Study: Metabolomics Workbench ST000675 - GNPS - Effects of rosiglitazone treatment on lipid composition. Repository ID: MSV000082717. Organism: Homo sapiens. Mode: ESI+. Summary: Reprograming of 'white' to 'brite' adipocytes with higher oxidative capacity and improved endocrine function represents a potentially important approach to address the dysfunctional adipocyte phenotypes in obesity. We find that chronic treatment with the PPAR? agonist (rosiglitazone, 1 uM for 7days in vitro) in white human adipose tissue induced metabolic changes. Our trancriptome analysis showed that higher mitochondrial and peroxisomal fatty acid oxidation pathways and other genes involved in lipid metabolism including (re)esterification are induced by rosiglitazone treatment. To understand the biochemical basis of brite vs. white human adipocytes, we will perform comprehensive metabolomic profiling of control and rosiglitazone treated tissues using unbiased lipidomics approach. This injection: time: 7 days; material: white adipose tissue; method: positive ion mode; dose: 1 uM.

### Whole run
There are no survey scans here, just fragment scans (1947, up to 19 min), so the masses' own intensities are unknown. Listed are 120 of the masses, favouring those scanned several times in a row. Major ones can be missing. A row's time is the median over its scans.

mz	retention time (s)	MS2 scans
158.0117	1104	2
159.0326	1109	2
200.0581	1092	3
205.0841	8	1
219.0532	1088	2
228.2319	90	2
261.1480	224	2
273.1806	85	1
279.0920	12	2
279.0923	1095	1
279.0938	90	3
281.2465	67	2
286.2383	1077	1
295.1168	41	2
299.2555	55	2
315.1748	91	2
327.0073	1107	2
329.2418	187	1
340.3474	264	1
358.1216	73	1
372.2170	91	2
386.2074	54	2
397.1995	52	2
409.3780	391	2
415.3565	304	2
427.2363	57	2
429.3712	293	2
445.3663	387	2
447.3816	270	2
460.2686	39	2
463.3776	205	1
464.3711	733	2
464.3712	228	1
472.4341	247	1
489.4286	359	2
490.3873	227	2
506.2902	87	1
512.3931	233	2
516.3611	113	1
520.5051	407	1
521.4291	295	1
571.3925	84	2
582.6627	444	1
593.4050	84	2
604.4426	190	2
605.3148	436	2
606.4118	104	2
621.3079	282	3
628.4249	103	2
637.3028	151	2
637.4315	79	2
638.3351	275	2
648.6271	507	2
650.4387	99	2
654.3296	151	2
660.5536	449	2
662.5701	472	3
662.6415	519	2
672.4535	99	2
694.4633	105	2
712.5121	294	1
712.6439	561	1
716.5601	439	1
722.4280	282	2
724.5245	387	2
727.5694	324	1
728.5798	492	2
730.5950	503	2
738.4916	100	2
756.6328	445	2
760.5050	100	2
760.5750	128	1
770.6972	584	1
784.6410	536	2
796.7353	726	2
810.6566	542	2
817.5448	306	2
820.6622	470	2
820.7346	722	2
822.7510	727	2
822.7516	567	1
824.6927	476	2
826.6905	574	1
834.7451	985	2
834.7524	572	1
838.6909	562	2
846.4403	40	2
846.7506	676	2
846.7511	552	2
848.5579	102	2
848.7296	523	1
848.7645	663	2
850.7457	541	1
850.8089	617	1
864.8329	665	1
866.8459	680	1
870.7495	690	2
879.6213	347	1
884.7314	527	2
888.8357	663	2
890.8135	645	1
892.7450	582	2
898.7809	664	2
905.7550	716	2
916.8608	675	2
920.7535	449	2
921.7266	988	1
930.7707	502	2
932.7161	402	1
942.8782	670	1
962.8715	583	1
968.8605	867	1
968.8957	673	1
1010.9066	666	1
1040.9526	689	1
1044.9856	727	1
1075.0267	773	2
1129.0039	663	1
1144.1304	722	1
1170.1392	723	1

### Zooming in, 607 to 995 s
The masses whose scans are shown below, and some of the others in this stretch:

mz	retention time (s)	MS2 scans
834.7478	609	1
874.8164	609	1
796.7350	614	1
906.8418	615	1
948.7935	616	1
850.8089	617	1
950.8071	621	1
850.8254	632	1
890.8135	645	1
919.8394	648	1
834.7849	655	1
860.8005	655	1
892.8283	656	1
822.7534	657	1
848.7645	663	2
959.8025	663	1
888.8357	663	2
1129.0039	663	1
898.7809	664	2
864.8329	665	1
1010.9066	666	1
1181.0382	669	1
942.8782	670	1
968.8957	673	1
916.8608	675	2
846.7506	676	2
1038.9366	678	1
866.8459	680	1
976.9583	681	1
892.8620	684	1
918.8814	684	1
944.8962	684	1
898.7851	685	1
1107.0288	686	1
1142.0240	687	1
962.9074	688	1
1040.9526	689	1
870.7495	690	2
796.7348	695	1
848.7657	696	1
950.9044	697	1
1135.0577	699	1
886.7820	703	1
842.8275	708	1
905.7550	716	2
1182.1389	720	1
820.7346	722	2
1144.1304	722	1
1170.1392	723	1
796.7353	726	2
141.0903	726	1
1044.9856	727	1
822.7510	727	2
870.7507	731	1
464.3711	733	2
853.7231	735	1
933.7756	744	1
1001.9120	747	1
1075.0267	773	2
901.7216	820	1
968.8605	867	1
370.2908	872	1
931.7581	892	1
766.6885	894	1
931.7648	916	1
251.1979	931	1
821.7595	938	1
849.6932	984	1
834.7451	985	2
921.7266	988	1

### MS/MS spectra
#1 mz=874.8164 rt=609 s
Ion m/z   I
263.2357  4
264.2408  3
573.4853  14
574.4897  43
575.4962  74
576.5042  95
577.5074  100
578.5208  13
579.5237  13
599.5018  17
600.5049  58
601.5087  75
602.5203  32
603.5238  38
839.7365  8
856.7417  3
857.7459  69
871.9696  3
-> Best ion formula, uncertain: C56H108NO5+.

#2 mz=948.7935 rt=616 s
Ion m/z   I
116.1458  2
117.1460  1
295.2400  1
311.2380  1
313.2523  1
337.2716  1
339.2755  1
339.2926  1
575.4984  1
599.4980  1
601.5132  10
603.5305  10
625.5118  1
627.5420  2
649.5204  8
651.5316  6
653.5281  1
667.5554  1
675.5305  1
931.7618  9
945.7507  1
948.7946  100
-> Ion formula C61H106NO6+; adduct and structure open.

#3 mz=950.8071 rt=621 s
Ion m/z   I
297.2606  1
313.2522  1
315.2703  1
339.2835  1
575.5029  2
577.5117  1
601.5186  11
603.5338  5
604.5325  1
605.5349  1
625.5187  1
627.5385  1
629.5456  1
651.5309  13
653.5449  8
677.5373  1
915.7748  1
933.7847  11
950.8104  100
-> Best ion formula, uncertain: C61H108NO6+.
Fragment ions:
- m/z 297.2606 C22H33+
- m/z 313.2522 C22H33O+
- m/z 315.2703 C22H35O+
- m/z 575.5029 C37H67O4+
- m/z 601.5186 C39H69O4+
- m/z 603.5338 C39H71O4+
- m/z 604.5325 C38H70NO4+
- m/z 605.5349 C42H69O2+
- m/z 625.5187 C41H69O4+
- m/z 627.5385 C41H71O4+
- m/z 651.5309 C43H71O4+
- m/z 915.7748 C61H103O5+ loss of H2O + NH3
- m/z 933.7847 C61H105O6+ loss of NH3
- m/z 950.8104 C61H108NO6+ precursor

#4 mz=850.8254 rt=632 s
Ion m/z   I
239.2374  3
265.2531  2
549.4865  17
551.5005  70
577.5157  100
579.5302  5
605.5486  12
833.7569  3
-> Best ion formula, uncertain: C54H108NO5+.

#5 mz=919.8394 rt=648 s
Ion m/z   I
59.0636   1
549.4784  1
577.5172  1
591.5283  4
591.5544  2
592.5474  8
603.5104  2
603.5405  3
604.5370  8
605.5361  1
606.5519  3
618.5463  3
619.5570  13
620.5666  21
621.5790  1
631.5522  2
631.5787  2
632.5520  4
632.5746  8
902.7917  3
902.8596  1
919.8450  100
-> No formula scored well. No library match. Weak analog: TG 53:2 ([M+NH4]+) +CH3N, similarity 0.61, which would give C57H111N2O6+.

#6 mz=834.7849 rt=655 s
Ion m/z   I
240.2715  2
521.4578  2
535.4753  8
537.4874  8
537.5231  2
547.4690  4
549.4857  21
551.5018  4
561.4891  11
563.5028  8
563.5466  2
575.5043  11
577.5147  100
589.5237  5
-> Ion formula C53H104NO5+; adduct and structure open. This scan alone may not settle the call.

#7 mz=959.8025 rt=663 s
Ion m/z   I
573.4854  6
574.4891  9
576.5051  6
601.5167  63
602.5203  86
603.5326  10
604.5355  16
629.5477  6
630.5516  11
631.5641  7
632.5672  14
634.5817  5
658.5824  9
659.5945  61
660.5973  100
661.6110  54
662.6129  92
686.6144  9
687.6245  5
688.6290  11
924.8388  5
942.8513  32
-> Best ion formula, uncertain: C63H107O6+.

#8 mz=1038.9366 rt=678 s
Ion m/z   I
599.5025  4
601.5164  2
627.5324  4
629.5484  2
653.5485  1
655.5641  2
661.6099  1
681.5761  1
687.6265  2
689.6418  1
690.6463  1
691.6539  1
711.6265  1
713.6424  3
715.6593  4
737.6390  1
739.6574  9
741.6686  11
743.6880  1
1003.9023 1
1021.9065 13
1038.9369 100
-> Ion formula C67H124NO6+; adduct and structure open. (p = 0.93). Likely class: Glycerolipids.
Fragment ions:
- m/z 599.5025 C39H67O4+
- m/z 601.5164 C39H69O4+
- m/z 627.5324 C41H71O4+
- m/z 629.5484 C41H73O4+
- m/z 653.5485 C43H73O4+
- m/z 655.5641 C43H75O4+
- m/z 661.6099 C43H81O4+
- m/z 687.6265 C45H83O4+
- m/z 689.6418 C45H85O4+
- m/z 690.6463 C44H84NO4+
- m/z 711.6265 C47H83O4+
- m/z 713.6424 C47H85O4+
- m/z 715.6593 C47H87O4+
- m/z 739.6574 C49H87O4+
- m/z 743.6880 C49H91O4+
- m/z 1003.9023 C67H119O5+ loss of H2O + NH3
- m/z 1038.9369 C67H124NO6+ precursor

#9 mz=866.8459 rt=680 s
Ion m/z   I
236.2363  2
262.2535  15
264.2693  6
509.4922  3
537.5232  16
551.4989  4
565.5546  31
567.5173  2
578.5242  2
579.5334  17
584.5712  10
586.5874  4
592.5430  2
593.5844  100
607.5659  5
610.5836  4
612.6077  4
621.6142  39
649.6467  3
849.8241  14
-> Ion formula C55H112NO5+; adduct and structure open. (p = 0.99). Likely class: Glycerolipids.
Fragment ions:
- m/z 262.2535 C18H32N+
- m/z 264.2693 C18H34N+
- m/z 537.5232 C35H69O3+
- m/z 565.5546 C37H73O3+
- m/z 593.5844 C39H77O3+
- m/z 621.6142 C41H81O3+
- m/z 849.8241 C55H109O5+ loss of NH3

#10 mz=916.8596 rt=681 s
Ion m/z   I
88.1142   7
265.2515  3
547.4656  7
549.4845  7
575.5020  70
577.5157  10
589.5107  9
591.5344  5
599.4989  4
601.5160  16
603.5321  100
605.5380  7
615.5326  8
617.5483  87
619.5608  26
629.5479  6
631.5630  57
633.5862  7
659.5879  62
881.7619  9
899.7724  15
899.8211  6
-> Best ion formula, uncertain: C59H114NO5+. (p = 0.80). Likely class: Glycerolipids.
Fragment ions:
- m/z 549.4845 C35H65O4+
- m/z 575.5020 C37H67O4+
- m/z 577.5157 C37H69O4+
- m/z 591.5344 C38H71O4+
- m/z 603.5321 C39H71O4+
- m/z 617.5483 C40H73O4+
- m/z 631.5630 C41H75O4+
- m/z 633.5862 C41H77O4+

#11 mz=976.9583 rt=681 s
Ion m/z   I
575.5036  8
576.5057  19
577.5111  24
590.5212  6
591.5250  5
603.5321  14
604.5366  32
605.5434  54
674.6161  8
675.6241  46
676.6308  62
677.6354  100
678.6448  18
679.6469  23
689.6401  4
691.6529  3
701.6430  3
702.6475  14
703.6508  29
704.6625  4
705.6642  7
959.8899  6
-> Best ion formula, uncertain: C63H126NO5+.

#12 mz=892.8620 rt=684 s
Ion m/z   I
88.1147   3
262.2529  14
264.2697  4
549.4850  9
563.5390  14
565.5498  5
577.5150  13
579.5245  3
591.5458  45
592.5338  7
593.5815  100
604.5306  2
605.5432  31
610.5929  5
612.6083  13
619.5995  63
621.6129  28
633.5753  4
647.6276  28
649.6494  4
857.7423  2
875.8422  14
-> Ion formula C57H114NO5+; adduct and structure open.

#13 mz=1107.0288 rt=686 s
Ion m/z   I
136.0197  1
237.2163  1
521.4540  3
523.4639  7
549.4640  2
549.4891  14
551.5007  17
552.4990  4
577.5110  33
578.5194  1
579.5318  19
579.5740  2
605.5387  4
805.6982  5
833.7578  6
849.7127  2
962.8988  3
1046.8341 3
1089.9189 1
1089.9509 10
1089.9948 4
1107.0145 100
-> Best ion formula, uncertain: C69H136NO8+.

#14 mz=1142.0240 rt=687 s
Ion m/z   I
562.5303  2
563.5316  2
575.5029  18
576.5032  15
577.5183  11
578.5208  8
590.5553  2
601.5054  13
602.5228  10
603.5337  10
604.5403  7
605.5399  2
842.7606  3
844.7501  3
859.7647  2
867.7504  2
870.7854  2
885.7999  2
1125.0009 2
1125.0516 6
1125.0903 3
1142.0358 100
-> Ion formula C73H137O8+; adduct and structure open. Another ion of the same compound would help confirm this.

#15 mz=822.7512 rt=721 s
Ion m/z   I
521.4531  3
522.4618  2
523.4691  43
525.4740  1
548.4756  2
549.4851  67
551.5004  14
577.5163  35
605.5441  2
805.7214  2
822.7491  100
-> [M+NH4]+ of TG 48:1, C51H96O6 (rule-based lipid annotation).
Fragment ions:
- m/z 521.4531 C33H61O4+
- m/z 523.4691 C33H63O4+
- m/z 549.4851 C35H65O4+
- m/z 551.5004 C35H67O4+
- m/z 577.5163 C37H69O4+
- m/z 822.7491 C51H100NO6+ precursor

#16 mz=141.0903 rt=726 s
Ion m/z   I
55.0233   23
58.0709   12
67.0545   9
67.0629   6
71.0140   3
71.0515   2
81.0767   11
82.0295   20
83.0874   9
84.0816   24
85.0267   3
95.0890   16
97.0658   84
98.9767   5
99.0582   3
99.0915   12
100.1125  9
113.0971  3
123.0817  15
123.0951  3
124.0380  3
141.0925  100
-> Neutral losses: H2O to 123.0817. By mass alone: 99.0915 C5H11N2+, 97.0658 C6H9O+, 84.0816 C5H10N+, 82.0295 C4H4NO+, 67.0545 C5H7+. Possible markers: 84.0816 (lysine or pipecolate immonium). No formula scored well. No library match.

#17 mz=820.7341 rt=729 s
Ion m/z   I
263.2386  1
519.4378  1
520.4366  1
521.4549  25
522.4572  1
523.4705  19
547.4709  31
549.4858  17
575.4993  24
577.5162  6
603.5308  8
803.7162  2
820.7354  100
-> [M+NH4]+ of TG 48:2, C51H94O6 (rule-based lipid annotation).
Fragment ions:
- m/z 521.4549 C33H61O4+
- m/z 523.4705 C33H63O4+
- m/z 547.4709 C35H63O4+
- m/z 549.4858 C35H65O4+
- m/z 577.5162 C37H69O4+
- m/z 603.5308 C39H71O4+
- m/z 803.7162 C51H95O6+ loss of NH3
- m/z 820.7354 C51H98NO6+ precursor

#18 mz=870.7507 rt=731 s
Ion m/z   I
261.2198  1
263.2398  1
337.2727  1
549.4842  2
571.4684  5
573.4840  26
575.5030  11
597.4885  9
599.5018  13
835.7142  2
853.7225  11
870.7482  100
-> triacylglycerol; TG 52:5; C55H96O6; [M+NH4]+.
Fragment ions:
- m/z 549.4842 C35H65O4+
- m/z 571.4684 C37H63O4+
- m/z 573.4840 C37H65O4+
- m/z 575.5030 C37H67O4+
- m/z 597.4885 C39H65O4+
- m/z 599.5018 C39H67O4+
- m/z 835.7142 C55H95O5+ loss of H2O + NH3
- m/z 853.7225 C55H97O6+ loss of NH3
- m/z 870.7482 C55H100NO6+ precursor

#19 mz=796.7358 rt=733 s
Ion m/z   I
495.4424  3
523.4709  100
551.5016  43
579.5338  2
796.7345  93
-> [M+NH4]+ of TG 46:0, C49H94O6 (rule-based lipid annotation).
Fragment ions:
- m/z 523.4709 C33H63O4+
- m/z 551.5016 C35H67O4+
- m/z 796.7345 C49H98NO6+ precursor

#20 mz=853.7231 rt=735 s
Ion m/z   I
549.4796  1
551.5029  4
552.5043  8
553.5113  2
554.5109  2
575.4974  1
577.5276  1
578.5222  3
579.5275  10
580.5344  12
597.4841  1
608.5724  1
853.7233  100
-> Comes out with scan 18, and together they fit one molecule, C55H96O6, as [M+NH4]+ there and [M+H]+ here. From this scan alone: Ion formula C53H98NaO6+; adduct and structure open. Another ion of the same compound would help confirm this.

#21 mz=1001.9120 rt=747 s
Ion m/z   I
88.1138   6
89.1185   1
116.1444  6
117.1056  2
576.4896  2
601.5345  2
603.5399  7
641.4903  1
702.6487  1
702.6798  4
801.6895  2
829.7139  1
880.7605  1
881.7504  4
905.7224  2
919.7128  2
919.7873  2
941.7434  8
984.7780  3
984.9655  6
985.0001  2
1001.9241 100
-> By mass alone: 116.1444 C7H18N+. No formula scored well. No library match.

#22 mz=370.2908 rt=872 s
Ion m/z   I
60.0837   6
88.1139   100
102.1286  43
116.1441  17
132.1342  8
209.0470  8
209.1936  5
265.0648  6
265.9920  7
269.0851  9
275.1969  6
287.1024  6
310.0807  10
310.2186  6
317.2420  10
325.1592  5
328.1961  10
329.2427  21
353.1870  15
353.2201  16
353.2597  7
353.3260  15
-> By mass alone: 116.1441 C7H18N+, 102.1286 C6H16N+. No formula scored well. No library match.

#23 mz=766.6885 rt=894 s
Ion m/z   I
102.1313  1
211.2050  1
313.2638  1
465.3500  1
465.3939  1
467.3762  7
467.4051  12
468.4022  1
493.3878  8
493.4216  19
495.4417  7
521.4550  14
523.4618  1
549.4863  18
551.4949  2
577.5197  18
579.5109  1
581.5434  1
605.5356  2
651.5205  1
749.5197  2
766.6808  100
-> triacylglycerol; TG 44:1; C47H88O6; [M+NH4]+. Sum composition; the individual chains are not resolved.
Fragment ions:
- m/z 465.3939 C29H53O4+
- m/z 467.3762 C28H51O5+
- m/z 468.4022 C28H54NO4+
- m/z 495.4417 C31H59O4+
- m/z 521.4550 C33H61O4+
- m/z 549.4863 C35H65O4+
- m/z 577.5197 C37H69O4+

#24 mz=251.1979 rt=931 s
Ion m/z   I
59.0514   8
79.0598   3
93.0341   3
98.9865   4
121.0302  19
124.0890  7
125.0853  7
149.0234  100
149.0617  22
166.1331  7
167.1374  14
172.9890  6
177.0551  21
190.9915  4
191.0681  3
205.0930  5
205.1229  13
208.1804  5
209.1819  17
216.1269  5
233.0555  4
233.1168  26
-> Best ion formula, uncertain: C16H27O2+. The call may need more than this one scan. Some main peaks are unassigned, so the spectrum may be mixed.

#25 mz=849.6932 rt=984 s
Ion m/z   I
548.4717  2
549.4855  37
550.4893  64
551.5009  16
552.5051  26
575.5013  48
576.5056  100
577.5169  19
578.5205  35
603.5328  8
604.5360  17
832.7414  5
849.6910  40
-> Best ion formula, uncertain: C53H94NaO6+.

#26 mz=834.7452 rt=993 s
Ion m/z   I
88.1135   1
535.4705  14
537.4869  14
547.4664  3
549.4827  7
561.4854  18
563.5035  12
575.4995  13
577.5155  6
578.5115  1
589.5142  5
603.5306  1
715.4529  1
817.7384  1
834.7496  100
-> Likely formula C52H96O6 ([M+NH4]+, ion C52H100NO6+). (p = 1.00). Likely class: Glycerolipids.
Fragment ions:
- m/z 535.4705 C34H63O4+
- m/z 537.4869 C34H65O4+
- m/z 561.4854 C36H65O4+
- m/z 563.5035 C36H67O4+
- m/z 575.4995 C37H67O4+
- m/z 577.5155 C37H69O4+
- m/z 578.5115 C36H68NO4+
- m/z 603.5306 C39H71O4+
- m/z 834.7496 C52H100NO6+ precursor

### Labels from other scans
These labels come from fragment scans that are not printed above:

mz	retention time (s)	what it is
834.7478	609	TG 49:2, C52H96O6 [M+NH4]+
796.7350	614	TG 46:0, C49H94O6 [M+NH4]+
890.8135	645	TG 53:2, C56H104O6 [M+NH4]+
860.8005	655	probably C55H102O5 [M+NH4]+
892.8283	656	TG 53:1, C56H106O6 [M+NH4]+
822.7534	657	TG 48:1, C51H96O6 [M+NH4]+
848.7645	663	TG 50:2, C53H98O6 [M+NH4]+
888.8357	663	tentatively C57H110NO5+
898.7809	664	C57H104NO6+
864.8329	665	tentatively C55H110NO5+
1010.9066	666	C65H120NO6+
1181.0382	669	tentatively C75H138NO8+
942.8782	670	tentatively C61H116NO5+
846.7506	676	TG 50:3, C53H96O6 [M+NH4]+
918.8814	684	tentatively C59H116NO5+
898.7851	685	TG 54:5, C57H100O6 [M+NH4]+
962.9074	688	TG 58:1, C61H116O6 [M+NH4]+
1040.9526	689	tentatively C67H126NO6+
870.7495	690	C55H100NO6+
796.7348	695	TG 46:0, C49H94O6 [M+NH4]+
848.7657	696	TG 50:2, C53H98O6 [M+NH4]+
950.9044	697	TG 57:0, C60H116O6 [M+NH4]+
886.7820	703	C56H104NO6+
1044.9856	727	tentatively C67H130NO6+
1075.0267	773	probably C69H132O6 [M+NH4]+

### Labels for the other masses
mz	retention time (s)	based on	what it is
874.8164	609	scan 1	tentatively C56H108NO5+
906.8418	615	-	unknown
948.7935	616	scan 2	probably C61H106NO6+
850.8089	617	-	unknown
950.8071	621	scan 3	tentatively C61H108NO6+
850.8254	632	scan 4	tentatively C54H108NO5+
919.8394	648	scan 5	unknown
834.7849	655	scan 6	probably C53H104NO5+
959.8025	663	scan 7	tentatively C63H107O6+
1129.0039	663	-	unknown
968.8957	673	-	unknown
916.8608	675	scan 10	tentatively C59H114NO5+
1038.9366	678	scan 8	C67H124NO6+
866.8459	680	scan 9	C55H112NO5+
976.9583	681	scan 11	tentatively C63H126NO5+
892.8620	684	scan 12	probably C57H114NO5+
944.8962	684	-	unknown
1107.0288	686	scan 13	tentatively C69H136NO8+
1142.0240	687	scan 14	probably C73H137O8+
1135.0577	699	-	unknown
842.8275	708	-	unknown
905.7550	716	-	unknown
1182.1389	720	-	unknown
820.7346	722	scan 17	TG 48:2, C51H94O6 [M+NH4]+
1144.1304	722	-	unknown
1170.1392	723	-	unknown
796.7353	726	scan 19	TG 46:0, C49H94O6 [M+NH4]+
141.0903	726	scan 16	unknown
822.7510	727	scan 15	TG 48:1, C51H96O6 [M+NH4]+
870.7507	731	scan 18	TG 52:5, C55H96O6 [M+NH4]+
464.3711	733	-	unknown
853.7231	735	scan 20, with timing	probably C53H98NaO6+, though it may just be [M+H]+ of the molecule that gives 870.7507 (TG 52:5)
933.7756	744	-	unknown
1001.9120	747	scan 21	unknown
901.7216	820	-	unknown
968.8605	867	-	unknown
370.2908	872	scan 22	unknown
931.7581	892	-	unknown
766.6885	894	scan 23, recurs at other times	TG 44:1, C47H88O6 [M+NH4]+ (perhaps background, or a peak's tail)
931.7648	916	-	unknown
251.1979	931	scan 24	tentatively C16H27O2+ (the spectrum may be mixed)
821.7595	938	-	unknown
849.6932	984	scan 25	tentatively C53H94NaO6+
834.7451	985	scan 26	probably C52H96O6 [M+NH4]+
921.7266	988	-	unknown